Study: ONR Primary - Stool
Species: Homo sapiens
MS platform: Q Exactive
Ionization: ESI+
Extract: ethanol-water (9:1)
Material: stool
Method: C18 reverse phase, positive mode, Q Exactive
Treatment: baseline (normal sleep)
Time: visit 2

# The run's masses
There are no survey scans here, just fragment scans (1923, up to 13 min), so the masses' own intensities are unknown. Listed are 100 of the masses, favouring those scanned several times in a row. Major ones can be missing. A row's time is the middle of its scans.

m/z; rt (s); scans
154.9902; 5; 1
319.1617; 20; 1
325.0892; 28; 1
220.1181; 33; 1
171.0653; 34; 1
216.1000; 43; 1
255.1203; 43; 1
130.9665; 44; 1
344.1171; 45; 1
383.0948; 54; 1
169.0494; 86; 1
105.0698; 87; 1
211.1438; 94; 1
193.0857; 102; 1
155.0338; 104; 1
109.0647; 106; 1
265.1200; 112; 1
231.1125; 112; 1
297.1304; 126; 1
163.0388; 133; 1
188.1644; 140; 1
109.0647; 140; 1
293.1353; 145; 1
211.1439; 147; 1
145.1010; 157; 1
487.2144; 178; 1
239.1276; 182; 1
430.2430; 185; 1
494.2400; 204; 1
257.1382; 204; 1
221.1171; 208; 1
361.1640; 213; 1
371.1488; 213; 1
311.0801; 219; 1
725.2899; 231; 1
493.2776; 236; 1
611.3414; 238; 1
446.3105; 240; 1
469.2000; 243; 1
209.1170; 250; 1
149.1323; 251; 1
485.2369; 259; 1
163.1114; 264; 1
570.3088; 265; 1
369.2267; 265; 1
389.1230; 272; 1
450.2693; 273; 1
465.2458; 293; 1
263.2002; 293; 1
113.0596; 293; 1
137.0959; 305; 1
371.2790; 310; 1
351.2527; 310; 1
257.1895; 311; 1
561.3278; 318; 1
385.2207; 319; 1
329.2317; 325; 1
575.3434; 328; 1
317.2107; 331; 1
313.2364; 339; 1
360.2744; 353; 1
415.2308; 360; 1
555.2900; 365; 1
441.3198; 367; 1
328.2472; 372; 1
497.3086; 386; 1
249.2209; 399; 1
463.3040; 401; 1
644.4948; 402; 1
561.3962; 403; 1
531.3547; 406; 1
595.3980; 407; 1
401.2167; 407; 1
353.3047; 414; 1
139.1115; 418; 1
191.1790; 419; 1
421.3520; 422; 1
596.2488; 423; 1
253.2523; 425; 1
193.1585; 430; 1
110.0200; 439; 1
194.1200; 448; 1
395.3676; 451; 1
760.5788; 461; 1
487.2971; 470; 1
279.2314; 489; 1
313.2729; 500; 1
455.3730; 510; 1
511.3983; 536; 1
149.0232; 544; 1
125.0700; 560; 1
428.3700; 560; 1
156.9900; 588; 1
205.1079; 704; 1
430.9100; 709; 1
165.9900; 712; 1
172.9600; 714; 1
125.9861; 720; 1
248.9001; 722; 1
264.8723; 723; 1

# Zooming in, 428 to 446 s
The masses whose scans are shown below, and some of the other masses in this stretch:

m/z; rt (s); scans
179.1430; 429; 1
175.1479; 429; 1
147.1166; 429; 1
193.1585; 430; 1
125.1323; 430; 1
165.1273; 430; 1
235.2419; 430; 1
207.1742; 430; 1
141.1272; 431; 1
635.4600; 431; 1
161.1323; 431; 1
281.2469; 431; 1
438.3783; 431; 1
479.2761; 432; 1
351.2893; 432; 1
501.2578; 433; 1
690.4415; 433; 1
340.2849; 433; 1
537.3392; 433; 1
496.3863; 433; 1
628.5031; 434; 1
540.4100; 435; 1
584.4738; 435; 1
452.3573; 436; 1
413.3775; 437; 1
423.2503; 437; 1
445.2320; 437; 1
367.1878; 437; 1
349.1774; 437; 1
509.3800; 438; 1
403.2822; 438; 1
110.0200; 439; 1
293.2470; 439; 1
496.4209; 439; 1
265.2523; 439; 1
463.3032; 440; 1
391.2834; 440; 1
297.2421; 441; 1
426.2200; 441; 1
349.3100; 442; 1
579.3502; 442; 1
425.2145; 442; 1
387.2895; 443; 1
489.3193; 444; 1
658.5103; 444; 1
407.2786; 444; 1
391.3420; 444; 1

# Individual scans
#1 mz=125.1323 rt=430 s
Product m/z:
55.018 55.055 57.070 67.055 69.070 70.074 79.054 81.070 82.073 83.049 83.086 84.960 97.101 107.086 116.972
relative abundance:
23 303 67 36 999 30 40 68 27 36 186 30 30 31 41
Composition C9H17+; not identified further. (p = 0.99).
Assigned peaks:
- 83.086 = C6H11+ (loss of C3H6)
- 81.070 = C6H9+ (loss of C3H8)
- 69.070 = C5H9+ (loss of C4H8)
- 57.070 = C4H9+ (loss of C5H8)
- 55.055 = C4H7+ (loss of C5H10)

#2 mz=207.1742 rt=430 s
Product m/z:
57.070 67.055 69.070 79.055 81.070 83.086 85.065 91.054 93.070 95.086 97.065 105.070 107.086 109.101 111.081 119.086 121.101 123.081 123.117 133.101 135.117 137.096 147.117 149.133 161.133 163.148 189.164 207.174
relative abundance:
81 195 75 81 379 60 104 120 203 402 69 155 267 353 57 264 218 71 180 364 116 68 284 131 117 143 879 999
Composition C14H23O+; not identified further. (p = 1.00).
Assigned peaks:
- 207.174 = C14H23O+ (precursor)
- 189.164 = C14H21+ (loss of H2O)
- 163.148 = C12H19+ (loss of C2H4O)
- 161.133 = C12H17+ (loss of C2H6O)
- 149.133 = C11H17+ (loss of C3H6O)
- 147.117 = C11H15+ (loss of C3H8O)
- 137.096 = C9H13O+ (loss of C5H10)
- 135.117 = C10H15+ (loss of C4H8O)
- 133.101 = C10H13+ (loss of C4H10O)
- 123.117 = C9H15+ (loss of C5H8O)
- 123.081 = C8H11O+ (loss of C6H12)
- 119.086 = C9H11+ (loss of C5H12O)
- 111.081 = C7H11O+ (loss of C7H12)
- 109.101 = C8H13+ (loss of C6H10O)
- 107.086 = C8H11+
- 105.070 = C8H9+
- 97.065 = C6H9O+
- 95.086 = C7H11+
- 93.070 = C7H9+
- 91.054 = C7H7+
- 85.065 = C5H9O+
- 83.086 = C6H11+
- 81.070 = C6H9+
- 79.055 = C6H7+
- 69.070 = C5H9+
- 67.055 = C5H7+
- 57.070 = C4H9+

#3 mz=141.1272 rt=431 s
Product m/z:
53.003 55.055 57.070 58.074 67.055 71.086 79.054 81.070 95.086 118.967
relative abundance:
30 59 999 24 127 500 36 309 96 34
Composition C9H17O+; not identified further. (p = 1.00).
Assigned peaks:
- 95.086 = C7H11+ (loss of C2H6O)
- 81.070 = C6H9+ (loss of C3H8O)
- 71.086 = C5H11+ (loss of C4H6O)
- 67.055 = C5H7+ (loss of C4H10O)
- 57.070 = C4H9+ (loss of C5H8O)
- 55.055 = C4H7+ (loss of C5H10O)

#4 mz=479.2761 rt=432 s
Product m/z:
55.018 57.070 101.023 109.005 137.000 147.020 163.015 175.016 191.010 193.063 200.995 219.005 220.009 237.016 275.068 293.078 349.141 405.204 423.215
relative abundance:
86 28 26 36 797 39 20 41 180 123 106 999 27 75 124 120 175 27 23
Formula candidates: C23H44O8P+, score 0.81; C28H40NaO5+, score 0.13. The first would be C23H43O8P as [M+H]+. Under C23H44O8P+: assigned product ions: 349.141 C15H26O7P+, 293.078 C11H18O7P+, 237.016 C7H10O7P+, 219.005 C7H8O6P+, 200.995 C7H6O5P+, 193.063 C7H14O4P+, 191.010 C6H8O5P+, 175.016 C6H8O4P+, 137.000 C3H6O4P+, 55.018 C3H3O+. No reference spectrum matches.

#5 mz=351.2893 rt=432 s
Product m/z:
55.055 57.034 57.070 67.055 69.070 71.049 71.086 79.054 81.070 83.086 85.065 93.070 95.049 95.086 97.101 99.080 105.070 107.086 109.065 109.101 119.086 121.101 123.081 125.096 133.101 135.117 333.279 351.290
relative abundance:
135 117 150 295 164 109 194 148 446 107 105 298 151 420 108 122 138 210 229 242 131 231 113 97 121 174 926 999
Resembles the [M+H]+ spectrum of FA 18:3;O (m/z 295.2268); the precursor differs by +C4H8. That gives C22H38O3 ([M+H]+). Most simply C4H8 more (longer chain), position undetermined. Treat the relationship as a lead only.
Assigned peaks:
- 351.290 = C22H39O3+ (precursor)
- 333.279 = C22H37O2+ (loss of H2O)
- 135.117 = C10H15+
- 133.101 = C10H13+
- 125.096 = C8H13O+
- 123.081 = C8H11O+
- 119.086 = C9H11+
- 109.101 = C8H13+
- 107.086 = C8H11+
- 105.070 = C8H9+
- 99.080 = C6H11O+
- 97.101 = C7H13+
- 95.086 = C7H11+
- 95.049 = C6H7O+
- 93.070 = C7H9+
- 83.086 = C6H11+
- 81.070 = C6H9+
- 79.054 = C6H7+
- 71.086 = C5H11+
- 71.049 = C4H7O+
- 69.070 = C5H9+
- 67.055 = C5H7+
- 57.070 = C4H9+
- 57.034 = C3H5O+
- 55.055 = C4H7+

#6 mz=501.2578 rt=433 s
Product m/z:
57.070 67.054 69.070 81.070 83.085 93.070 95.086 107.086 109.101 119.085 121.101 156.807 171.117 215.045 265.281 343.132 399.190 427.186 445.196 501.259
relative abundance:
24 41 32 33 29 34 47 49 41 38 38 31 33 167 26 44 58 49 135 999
Losses from the precursor: C4H8 to 445.196. Small ions: 171.117 C13H15+, 119.085 C9H11+, 109.101 C8H13+, 107.086 C8H11+, 95.086 C7H11+, 93.070 C7H9+, 83.085 C6H11+, 81.070 C6H9+, 69.070 C5H9+, 67.054 C5H7+, 57.070 C4H9+. No formula scored well. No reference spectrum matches.

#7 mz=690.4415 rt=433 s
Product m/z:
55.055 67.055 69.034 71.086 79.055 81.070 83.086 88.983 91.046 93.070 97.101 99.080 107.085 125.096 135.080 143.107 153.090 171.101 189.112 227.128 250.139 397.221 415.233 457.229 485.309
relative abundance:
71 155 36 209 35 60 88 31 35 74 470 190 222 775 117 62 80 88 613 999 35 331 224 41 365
Tentative composition C35H64NO12+. (p = 0.68).
Assigned peaks:
- 457.229 = C19H37O12+
- 415.233 = C21H35O8+
- 397.221 = C21H33O7+
- 227.128 = C12H19O4+
- 189.112 = C9H17O4+
- 171.101 = C9H15O3+
- 153.090 = C9H13O2+
- 143.107 = C8H15O2+
- 135.080 = C9H11O+
- 125.096 = C8H13O+
- 107.085 = C8H11+
- 99.080 = C6H11O+
- 97.101 = C7H13+
- 93.070 = C7H9+
- 83.086 = C6H11+
- 81.070 = C6H9+
- 71.086 = C5H11+
- 67.055 = C5H7+
- 55.055 = C4H7+

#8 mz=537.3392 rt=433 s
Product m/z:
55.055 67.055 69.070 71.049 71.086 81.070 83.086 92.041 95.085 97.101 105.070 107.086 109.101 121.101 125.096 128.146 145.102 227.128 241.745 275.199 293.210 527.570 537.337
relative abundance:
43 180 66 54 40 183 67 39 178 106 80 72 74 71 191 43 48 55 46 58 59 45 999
Small ions: 145.102 C11H13+, 125.096 C8H13O+, 109.101 C8H13+, 107.086 C8H11+, 105.070 C8H9+, 97.101 C7H13+, 95.085 C7H11+, 83.086 C6H11+, 81.070 C6H9+, 71.086 C5H11+, 71.049 C4H7O+, 69.070 C5H9+, 67.055 C5H7+. Formula candidates: C28H50NaO8+, score 0.14. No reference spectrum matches.

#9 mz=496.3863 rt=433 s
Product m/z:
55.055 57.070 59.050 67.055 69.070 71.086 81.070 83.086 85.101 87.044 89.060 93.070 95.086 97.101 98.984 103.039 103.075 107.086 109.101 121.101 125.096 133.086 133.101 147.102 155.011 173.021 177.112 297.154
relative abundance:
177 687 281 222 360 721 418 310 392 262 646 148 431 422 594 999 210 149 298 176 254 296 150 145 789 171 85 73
Ion C25H54NO8+, likely [M+NH4]+ of C25H50O8; structure open. (p = 0.79).
Possible structures for C25H50O8 [M+NH4]+ (probability):
- CCCCCCCCCCCCCOCCOCCOCCOCCOCCOCC(=O)O 0.11
- CCCCCCCCCCCCCOC(=O)COCCOCCOCCOCCOCCO (in silico) 0.07
- other 0.82
Assigned peaks:
- 297.154 = C12H25O8+
- 177.112 = C8H17O4+
- 147.102 = C7H15O3+
- 133.101 = C10H13+
- 133.086 = C6H13O3+
- 125.096 = C8H13O+
- 109.101 = C8H13+
- 107.086 = C8H11+
- 103.075 = C5H11O2+
- 103.039 = C4H7O3+
- 97.101 = C7H13+
- 95.086 = C7H11+
- 93.070 = C7H9+
- 89.060 = C4H9O2+
- 87.044 = C4H7O2+
- 85.101 = C6H13+
- 83.086 = C6H11+
- 81.070 = C6H9+
- 71.086 = C5H11+
- 69.070 = C5H9+
- 67.055 = C5H7+
- 59.050 = C3H7O+
- 57.070 = C4H9+
- 55.055 = C4H7+

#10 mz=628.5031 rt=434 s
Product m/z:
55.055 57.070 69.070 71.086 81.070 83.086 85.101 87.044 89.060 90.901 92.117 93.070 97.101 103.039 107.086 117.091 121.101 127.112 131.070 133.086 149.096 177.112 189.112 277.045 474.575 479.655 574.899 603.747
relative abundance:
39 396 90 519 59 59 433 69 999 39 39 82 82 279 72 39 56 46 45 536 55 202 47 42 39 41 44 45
Small ions: 149.096 C10H13O+, 133.086 C6H13O3+, 107.086 C8H11+, 103.039 C4H7O3+, 97.101 C7H13+, 93.070 C7H9+, 89.060 C4H9O2+, 87.044 C4H7O2+, 85.101 C6H13+, 83.086 C6H11+, 81.070 C6H9+, 71.086 C5H11+, 69.070 C5H9+, 57.070 C4H9+. No formula scored well. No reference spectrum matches.

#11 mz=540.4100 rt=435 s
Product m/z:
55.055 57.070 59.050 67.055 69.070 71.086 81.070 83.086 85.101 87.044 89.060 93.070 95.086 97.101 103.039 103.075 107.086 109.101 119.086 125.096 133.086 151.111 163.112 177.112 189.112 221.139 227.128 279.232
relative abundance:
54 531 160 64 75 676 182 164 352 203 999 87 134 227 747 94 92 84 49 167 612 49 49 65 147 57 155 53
Tentatively CCCCCCCCCCCCCOCCOCCOCCOCCOCCOCCOCC(=O)O or a related isomer (C27H54O9, [M+NH4]+). (p = 0.63). Likely class: Carboxylic acids and derivatives.
Assigned peaks:
- 279.232 = C18H31O2+
- 227.128 = C12H19O4+
- 221.139 = C10H21O5+
- 189.112 = C9H17O4+
- 177.112 = C8H17O4+
- 163.112 = C11H15O+
- 151.111 = C10H15O+
- 133.086 = C6H13O3+
- 125.096 = C8H13O+
- 119.086 = C9H11+
- 109.101 = C8H13+
- 107.086 = C8H11+
- 103.075 = C5H11O2+
- 103.039 = C4H7O3+
- 97.101 = C7H13+
- 95.086 = C7H11+
- 93.070 = C7H9+
- 89.060 = C4H9O2+
- 87.044 = C4H7O2+
- 85.101 = C6H13+
- 83.086 = C6H11+
- 81.070 = C6H9+
- 71.086 = C5H11+
- 69.070 = C5H9+
- 67.055 = C5H7+
- 59.050 = C3H7O+
- 57.070 = C4H9+
- 55.055 = C4H7+

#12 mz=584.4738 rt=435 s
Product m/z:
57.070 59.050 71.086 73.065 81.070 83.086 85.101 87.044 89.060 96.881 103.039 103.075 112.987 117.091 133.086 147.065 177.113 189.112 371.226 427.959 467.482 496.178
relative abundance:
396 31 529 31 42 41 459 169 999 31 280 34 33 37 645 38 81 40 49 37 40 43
Ion C30H66NO9+, likely [M+NH4]+ of C30H62O9; structure open. (p = 0.97). Likely class: Organooxygen compounds.
Possible structures for C30H62O9 [M+NH4]+ (probability):
- CCCCCCCCCCCCCCOCCOCCOCCOCCOCCOCCOCCOCCO 0.50
- other 0.50
Assigned peaks:
- 371.226 = C16H35O9+
- 177.113 = C8H17O4+
- 133.086 = C6H13O3+
- 103.039 = C4H7O3+
- 89.060 = C4H9O2+
- 87.044 = C4H7O2+
- 85.101 = C6H13+
- 83.086 = C6H11+
- 81.070 = C6H9+
- 71.086 = C5H11+
- 57.070 = C4H9+

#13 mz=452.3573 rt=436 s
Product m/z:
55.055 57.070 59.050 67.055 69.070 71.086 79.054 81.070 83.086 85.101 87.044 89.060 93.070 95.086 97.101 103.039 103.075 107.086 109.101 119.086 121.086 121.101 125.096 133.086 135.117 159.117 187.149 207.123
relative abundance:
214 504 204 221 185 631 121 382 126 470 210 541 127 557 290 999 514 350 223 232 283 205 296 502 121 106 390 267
Ion C23H50NO7+, likely [M+NH4]+ of C23H46O7; structure open. (p = 0.89).
Assigned peaks:
- 207.123 = C9H19O5+
- 187.149 = C14H19+
- 159.117 = C12H15+
- 135.117 = C10H15+
- 133.086 = C6H13O3+
- 125.096 = C8H13O+
- 119.086 = C9H11+
- 109.101 = C8H13+
- 107.086 = C8H11+
- 103.075 = C5H11O2+
- 103.039 = C4H7O3+
- 97.101 = C7H13+
- 95.086 = C7H11+
- 93.070 = C7H9+
- 89.060 = C4H9O2+
- 87.044 = C4H7O2+
- 85.101 = C6H13+
- 83.086 = C6H11+
- 81.070 = C6H9+
- 79.054 = C6H7+
- 71.086 = C5H11+
- 69.070 = C5H9+
- 67.055 = C5H7+
- 59.050 = C3H7O+
- 57.070 = C4H9+
- 55.055 = C4H7+

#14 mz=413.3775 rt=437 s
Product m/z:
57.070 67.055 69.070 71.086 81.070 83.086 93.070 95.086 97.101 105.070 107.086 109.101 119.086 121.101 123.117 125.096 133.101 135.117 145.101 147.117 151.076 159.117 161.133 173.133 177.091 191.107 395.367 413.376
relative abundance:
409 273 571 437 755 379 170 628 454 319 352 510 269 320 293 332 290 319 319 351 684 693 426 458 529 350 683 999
Composition C29H49O+; not identified further. (p = 1.00). Likely class: Steroids and steroid derivatives.
Assigned peaks:
- 413.376 = C29H49O+ (precursor)
- 395.367 = C29H47+ (loss of H2O)
- 173.133 = C13H17+
- 161.133 = C12H17+
- 159.117 = C12H15+
- 147.117 = C11H15+
- 145.101 = C11H13+
- 135.117 = C10H15+
- 133.101 = C10H13+
- 125.096 = C8H13O+
- 123.117 = C9H15+
- 119.086 = C9H11+
- 109.101 = C8H13+
- 107.086 = C8H11+
- 105.070 = C8H9+
- 97.101 = C7H13+
- 95.086 = C7H11+
- 93.070 = C7H9+
- 83.086 = C6H11+
- 81.070 = C6H9+
- 71.086 = C5H11+
- 69.070 = C5H9+
- 67.055 = C5H7+
- 57.070 = C4H9+

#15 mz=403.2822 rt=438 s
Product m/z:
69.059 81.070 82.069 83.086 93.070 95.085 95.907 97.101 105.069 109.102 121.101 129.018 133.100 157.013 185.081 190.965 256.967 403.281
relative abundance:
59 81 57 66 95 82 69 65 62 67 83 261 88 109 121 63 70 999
Small ions: 157.013 C6H5O5+, 105.069 C8H9+, 97.101 C7H13+, 95.085 C7H11+, 93.070 C7H9+, 83.086 C6H11+, 81.070 C6H9+. No formula scored well. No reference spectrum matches.

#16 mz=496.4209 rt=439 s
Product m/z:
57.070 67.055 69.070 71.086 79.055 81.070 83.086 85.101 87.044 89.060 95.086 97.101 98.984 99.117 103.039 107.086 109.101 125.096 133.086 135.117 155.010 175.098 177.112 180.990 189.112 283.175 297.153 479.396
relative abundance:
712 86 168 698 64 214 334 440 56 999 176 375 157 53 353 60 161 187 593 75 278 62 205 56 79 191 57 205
Ion C26H58NO7+, likely [M+NH4]+ of C26H54O7; structure open. (p = 0.94). Likely class: Organooxygen compounds.
Possible structures for C26H54O7 [M+NH4]+ (probability):
- 3,6,9,12,15,18-Hexaoxadotriacontan-1-ol, CCCCCCCCCCCCCCOCCOCCOCCOCCOCCOCCO 0.48
- other 0.52
Assigned peaks:
- 283.175 = C12H27O7+
- 189.112 = C9H17O4+
- 135.117 = C10H15+
- 125.096 = C8H13O+
- 109.101 = C8H13+
- 107.086 = C8H11+
- 103.039 = C4H7O3+
- 99.117 = C7H15+
- 97.101 = C7H13+
- 95.086 = C7H11+
- 87.044 = C4H7O2+
- 85.101 = C6H13+
- 83.086 = C6H11+
- 81.070 = C6H9+
- 79.055 = C6H7+
- 71.086 = C5H11+
- 69.070 = C5H9+
- 67.055 = C5H7+
- 57.070 = C4H9+

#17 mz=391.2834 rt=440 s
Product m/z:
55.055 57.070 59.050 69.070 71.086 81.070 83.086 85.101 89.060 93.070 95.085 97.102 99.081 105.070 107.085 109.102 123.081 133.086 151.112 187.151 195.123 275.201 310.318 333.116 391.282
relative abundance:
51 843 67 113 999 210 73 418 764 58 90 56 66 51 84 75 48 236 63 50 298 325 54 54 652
Composition C24H39O4+; not identified further. (p = 0.99).
Assigned peaks:
- 391.282 = C24H39O4+ (precursor)
- 275.201 = C18H27O2+
- 151.112 = C10H15O+
- 123.081 = C8H11O+
- 109.102 = C8H13+
- 107.085 = C8H11+
- 105.070 = C8H9+
- 99.081 = C6H11O+
- 97.102 = C7H13+
- 95.085 = C7H11+
- 93.070 = C7H9+
- 85.101 = C6H13+
- 83.086 = C6H11+
- 81.070 = C6H9+
- 71.086 = C5H11+
- 69.070 = C5H9+
- 59.050 = C3H7O+
- 57.070 = C4H9+
- 55.055 = C4H7+

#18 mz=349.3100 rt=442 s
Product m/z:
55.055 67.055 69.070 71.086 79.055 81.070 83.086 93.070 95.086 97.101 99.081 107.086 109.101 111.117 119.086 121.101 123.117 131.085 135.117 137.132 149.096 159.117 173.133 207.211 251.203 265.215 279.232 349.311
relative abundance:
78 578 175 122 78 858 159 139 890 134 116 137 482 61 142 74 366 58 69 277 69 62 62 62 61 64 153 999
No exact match. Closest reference: FA 20:2;O ([M+H-H2O]+ 307.2632), shifted by +42.0470 (+C3H6). That gives C23H41O2+. Suggests C3H6 more (longer chain). The link is tentative.
Assigned peaks:
- 349.311 = C23H41O2+ (precursor)
- 279.232 = C18H31O2+ (loss of C5H10)
- 207.211 = C15H27+
- 173.133 = C13H17+
- 159.117 = C12H15+
- 149.096 = C10H13O+
- 137.132 = C10H17+
- 135.117 = C10H15+
- 131.085 = C10H11+
- 123.117 = C9H15+
- 119.086 = C9H11+
- 111.117 = C8H15+
- 109.101 = C8H13+
- 107.086 = C8H11+
- 97.101 = C7H13+
- 95.086 = C7H11+
- 93.070 = C7H9+
- 83.086 = C6H11+
- 81.070 = C6H9+
- 79.055 = C6H7+
- 71.086 = C5H11+
- 69.070 = C5H9+
- 67.055 = C5H7+
- 55.055 = C4H7+

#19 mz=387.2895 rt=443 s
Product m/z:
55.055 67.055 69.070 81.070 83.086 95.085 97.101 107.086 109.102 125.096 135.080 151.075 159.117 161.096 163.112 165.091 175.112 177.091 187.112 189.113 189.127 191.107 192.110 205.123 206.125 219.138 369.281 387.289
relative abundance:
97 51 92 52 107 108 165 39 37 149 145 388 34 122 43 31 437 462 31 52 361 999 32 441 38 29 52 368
Tentative composition C25H39O3+. (p = 0.89).
Assigned peaks:
- 387.289 = C25H39O3+ (precursor)
- 205.123 = C13H17O2+
- 191.107 = C12H15O2+
- 189.127 = C13H17O+
- 177.091 = C11H13O2+
- 175.112 = C12H15O+
- 163.112 = C11H15O+
- 161.096 = C11H13O+
- 151.075 = C9H11O2+
- 135.080 = C9H11O+
- 125.096 = C8H13O+
- 97.101 = C7H13+
- 95.085 = C7H11+
- 83.086 = C6H11+
- 81.070 = C6H9+
- 69.070 = C5H9+
- 67.055 = C5H7+
- 55.055 = C4H7+

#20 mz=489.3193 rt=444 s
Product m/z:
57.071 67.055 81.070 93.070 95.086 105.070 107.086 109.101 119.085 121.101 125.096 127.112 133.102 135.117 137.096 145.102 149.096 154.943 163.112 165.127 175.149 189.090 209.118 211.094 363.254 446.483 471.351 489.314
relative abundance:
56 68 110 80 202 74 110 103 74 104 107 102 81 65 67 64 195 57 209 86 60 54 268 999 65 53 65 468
Small ions: 165.127 C11H17O+, 163.112 C11H15O+, 149.096 C10H13O+, 145.102 C11H13+, 137.096 C9H13O+, 135.117 C10H15+, 127.112 C8H15O+, 125.096 C8H13O+, 119.085 C9H11+, 109.101 C8H13+, 107.086 C8H11+, 105.070 C8H9+, 95.086 C7H11+, 93.070 C7H9+, 81.070 C6H9+, 67.055 C5H7+. No formula scored well. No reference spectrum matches.

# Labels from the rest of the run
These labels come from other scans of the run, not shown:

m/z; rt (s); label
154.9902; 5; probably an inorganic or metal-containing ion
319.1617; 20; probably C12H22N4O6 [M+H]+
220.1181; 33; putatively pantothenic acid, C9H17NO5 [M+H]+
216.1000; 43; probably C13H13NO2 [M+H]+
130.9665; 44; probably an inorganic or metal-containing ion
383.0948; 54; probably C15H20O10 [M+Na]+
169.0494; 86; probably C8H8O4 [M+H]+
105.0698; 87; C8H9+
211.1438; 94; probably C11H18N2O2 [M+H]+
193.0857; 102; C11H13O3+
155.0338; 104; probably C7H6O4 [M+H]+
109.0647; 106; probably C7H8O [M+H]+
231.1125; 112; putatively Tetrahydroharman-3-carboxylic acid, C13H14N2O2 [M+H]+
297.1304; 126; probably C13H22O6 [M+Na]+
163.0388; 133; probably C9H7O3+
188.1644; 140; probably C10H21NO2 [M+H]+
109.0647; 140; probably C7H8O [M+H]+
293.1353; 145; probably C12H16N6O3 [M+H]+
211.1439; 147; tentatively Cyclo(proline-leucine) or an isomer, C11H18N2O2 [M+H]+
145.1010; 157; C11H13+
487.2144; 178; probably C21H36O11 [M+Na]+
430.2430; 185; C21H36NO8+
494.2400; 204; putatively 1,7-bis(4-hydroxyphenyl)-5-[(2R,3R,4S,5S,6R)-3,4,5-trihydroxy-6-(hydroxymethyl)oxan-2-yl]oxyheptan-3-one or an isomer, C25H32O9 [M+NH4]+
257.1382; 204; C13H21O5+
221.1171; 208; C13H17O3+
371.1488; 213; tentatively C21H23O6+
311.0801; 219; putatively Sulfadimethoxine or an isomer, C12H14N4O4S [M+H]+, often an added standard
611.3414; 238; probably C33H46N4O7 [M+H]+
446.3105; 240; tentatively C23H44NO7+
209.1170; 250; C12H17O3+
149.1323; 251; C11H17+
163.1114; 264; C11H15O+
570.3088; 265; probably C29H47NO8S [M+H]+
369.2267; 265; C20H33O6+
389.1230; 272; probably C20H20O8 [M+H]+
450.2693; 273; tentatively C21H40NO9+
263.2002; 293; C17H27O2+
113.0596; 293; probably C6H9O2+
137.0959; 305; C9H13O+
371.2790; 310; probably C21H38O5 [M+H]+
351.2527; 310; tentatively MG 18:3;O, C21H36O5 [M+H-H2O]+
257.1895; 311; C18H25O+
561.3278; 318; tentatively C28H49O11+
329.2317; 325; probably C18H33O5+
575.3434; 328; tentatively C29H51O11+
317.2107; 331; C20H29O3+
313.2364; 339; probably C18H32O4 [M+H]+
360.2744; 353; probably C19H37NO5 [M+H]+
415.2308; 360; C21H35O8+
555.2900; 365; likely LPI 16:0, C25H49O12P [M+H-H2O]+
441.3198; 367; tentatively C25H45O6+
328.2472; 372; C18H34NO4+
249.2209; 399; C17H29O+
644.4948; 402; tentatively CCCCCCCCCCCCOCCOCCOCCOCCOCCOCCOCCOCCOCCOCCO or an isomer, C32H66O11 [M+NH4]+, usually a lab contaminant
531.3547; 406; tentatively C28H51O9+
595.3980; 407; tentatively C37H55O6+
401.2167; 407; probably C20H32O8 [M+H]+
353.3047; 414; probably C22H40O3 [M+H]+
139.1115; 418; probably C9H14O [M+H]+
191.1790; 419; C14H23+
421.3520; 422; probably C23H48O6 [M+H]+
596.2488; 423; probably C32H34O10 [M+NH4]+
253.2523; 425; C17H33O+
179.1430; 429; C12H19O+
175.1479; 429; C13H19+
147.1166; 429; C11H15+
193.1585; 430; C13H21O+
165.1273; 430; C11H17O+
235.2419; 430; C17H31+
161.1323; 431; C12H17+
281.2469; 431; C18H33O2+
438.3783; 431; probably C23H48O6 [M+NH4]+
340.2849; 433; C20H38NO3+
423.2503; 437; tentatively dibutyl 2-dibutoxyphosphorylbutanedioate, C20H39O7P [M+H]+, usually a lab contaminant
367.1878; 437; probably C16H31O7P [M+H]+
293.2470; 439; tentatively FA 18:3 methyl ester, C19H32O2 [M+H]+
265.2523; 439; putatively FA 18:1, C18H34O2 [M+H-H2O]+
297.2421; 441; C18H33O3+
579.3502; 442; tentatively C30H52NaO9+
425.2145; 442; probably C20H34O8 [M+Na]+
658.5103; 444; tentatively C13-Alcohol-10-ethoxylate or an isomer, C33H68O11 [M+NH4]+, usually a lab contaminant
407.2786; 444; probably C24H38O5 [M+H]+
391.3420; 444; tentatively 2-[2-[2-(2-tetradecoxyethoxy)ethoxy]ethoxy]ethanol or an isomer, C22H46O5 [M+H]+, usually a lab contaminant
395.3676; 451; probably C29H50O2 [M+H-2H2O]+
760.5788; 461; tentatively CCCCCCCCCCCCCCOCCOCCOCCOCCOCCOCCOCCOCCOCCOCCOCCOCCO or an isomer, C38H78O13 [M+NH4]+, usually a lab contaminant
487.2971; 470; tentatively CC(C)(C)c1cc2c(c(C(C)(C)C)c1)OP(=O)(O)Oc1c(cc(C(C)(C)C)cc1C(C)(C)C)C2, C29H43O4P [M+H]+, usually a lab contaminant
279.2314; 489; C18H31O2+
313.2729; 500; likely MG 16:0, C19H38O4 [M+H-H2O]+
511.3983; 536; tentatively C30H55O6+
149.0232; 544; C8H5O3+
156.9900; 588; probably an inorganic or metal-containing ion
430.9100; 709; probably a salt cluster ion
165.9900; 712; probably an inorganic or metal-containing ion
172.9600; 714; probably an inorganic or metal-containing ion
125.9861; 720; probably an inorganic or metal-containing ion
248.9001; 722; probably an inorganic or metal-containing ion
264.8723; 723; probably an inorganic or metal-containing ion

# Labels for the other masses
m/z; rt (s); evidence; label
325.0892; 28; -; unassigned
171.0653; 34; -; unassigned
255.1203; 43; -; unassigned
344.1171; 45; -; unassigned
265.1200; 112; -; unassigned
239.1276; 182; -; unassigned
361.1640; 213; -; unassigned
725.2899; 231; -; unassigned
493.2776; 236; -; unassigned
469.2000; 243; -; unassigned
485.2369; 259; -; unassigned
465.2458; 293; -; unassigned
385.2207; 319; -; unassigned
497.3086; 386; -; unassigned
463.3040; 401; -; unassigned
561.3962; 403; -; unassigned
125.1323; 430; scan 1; C9H17+
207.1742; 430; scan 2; C14H23O+
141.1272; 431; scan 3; C9H17O+
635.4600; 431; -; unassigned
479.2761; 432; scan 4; unassigned
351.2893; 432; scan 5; probably C22H38O3 [M+H]+
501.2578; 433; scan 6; unassigned
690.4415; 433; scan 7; tentatively C35H64NO12+
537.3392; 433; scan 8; unassigned
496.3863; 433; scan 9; probably C25H50O8 [M+NH4]+
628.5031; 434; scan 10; unassigned
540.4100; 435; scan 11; tentatively CCCCCCCCCCCCCOCCOCCOCCOCCOCCOCCOCC(=O)O or an isomer, C27H54O9 [M+NH4]+, usually a lab contaminant
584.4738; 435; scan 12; probably C30H62O9 [M+NH4]+
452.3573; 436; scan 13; probably C23H46O7 [M+NH4]+
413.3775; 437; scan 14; C29H49O+
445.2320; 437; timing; probably [M+Na]+ of the molecule that gives 423.2503 (tentatively dibutyl 2-dibutoxyphosphorylbutanedioate), usually a lab contaminant
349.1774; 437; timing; probably [M+H-H2O]+ of the molecule that gives 367.1878 (C16H31O7P)
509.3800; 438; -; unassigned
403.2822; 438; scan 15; unassigned
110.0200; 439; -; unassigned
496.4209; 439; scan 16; probably C26H54O7 [M+NH4]+
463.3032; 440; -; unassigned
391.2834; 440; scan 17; C24H39O4+
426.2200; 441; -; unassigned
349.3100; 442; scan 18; C23H41O2+
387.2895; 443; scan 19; tentatively C25H39O3+
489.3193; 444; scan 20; unassigned
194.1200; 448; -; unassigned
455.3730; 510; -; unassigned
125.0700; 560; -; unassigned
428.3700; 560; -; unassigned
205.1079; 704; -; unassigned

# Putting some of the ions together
- At 437 s, 2 masses probably come from one molecule, tentatively dibutyl 2-dibutoxyphosphorylbutanedioate (C20H39O7P), usually a lab contaminant: 423.2503 [M+H]+ and 445.2320 [M+Na]+.
- At 437 s, 2 masses probably come from one molecule, C16H31O7P: 367.1878 [M+H]+ and 349.1774 [M+H-H2O]+.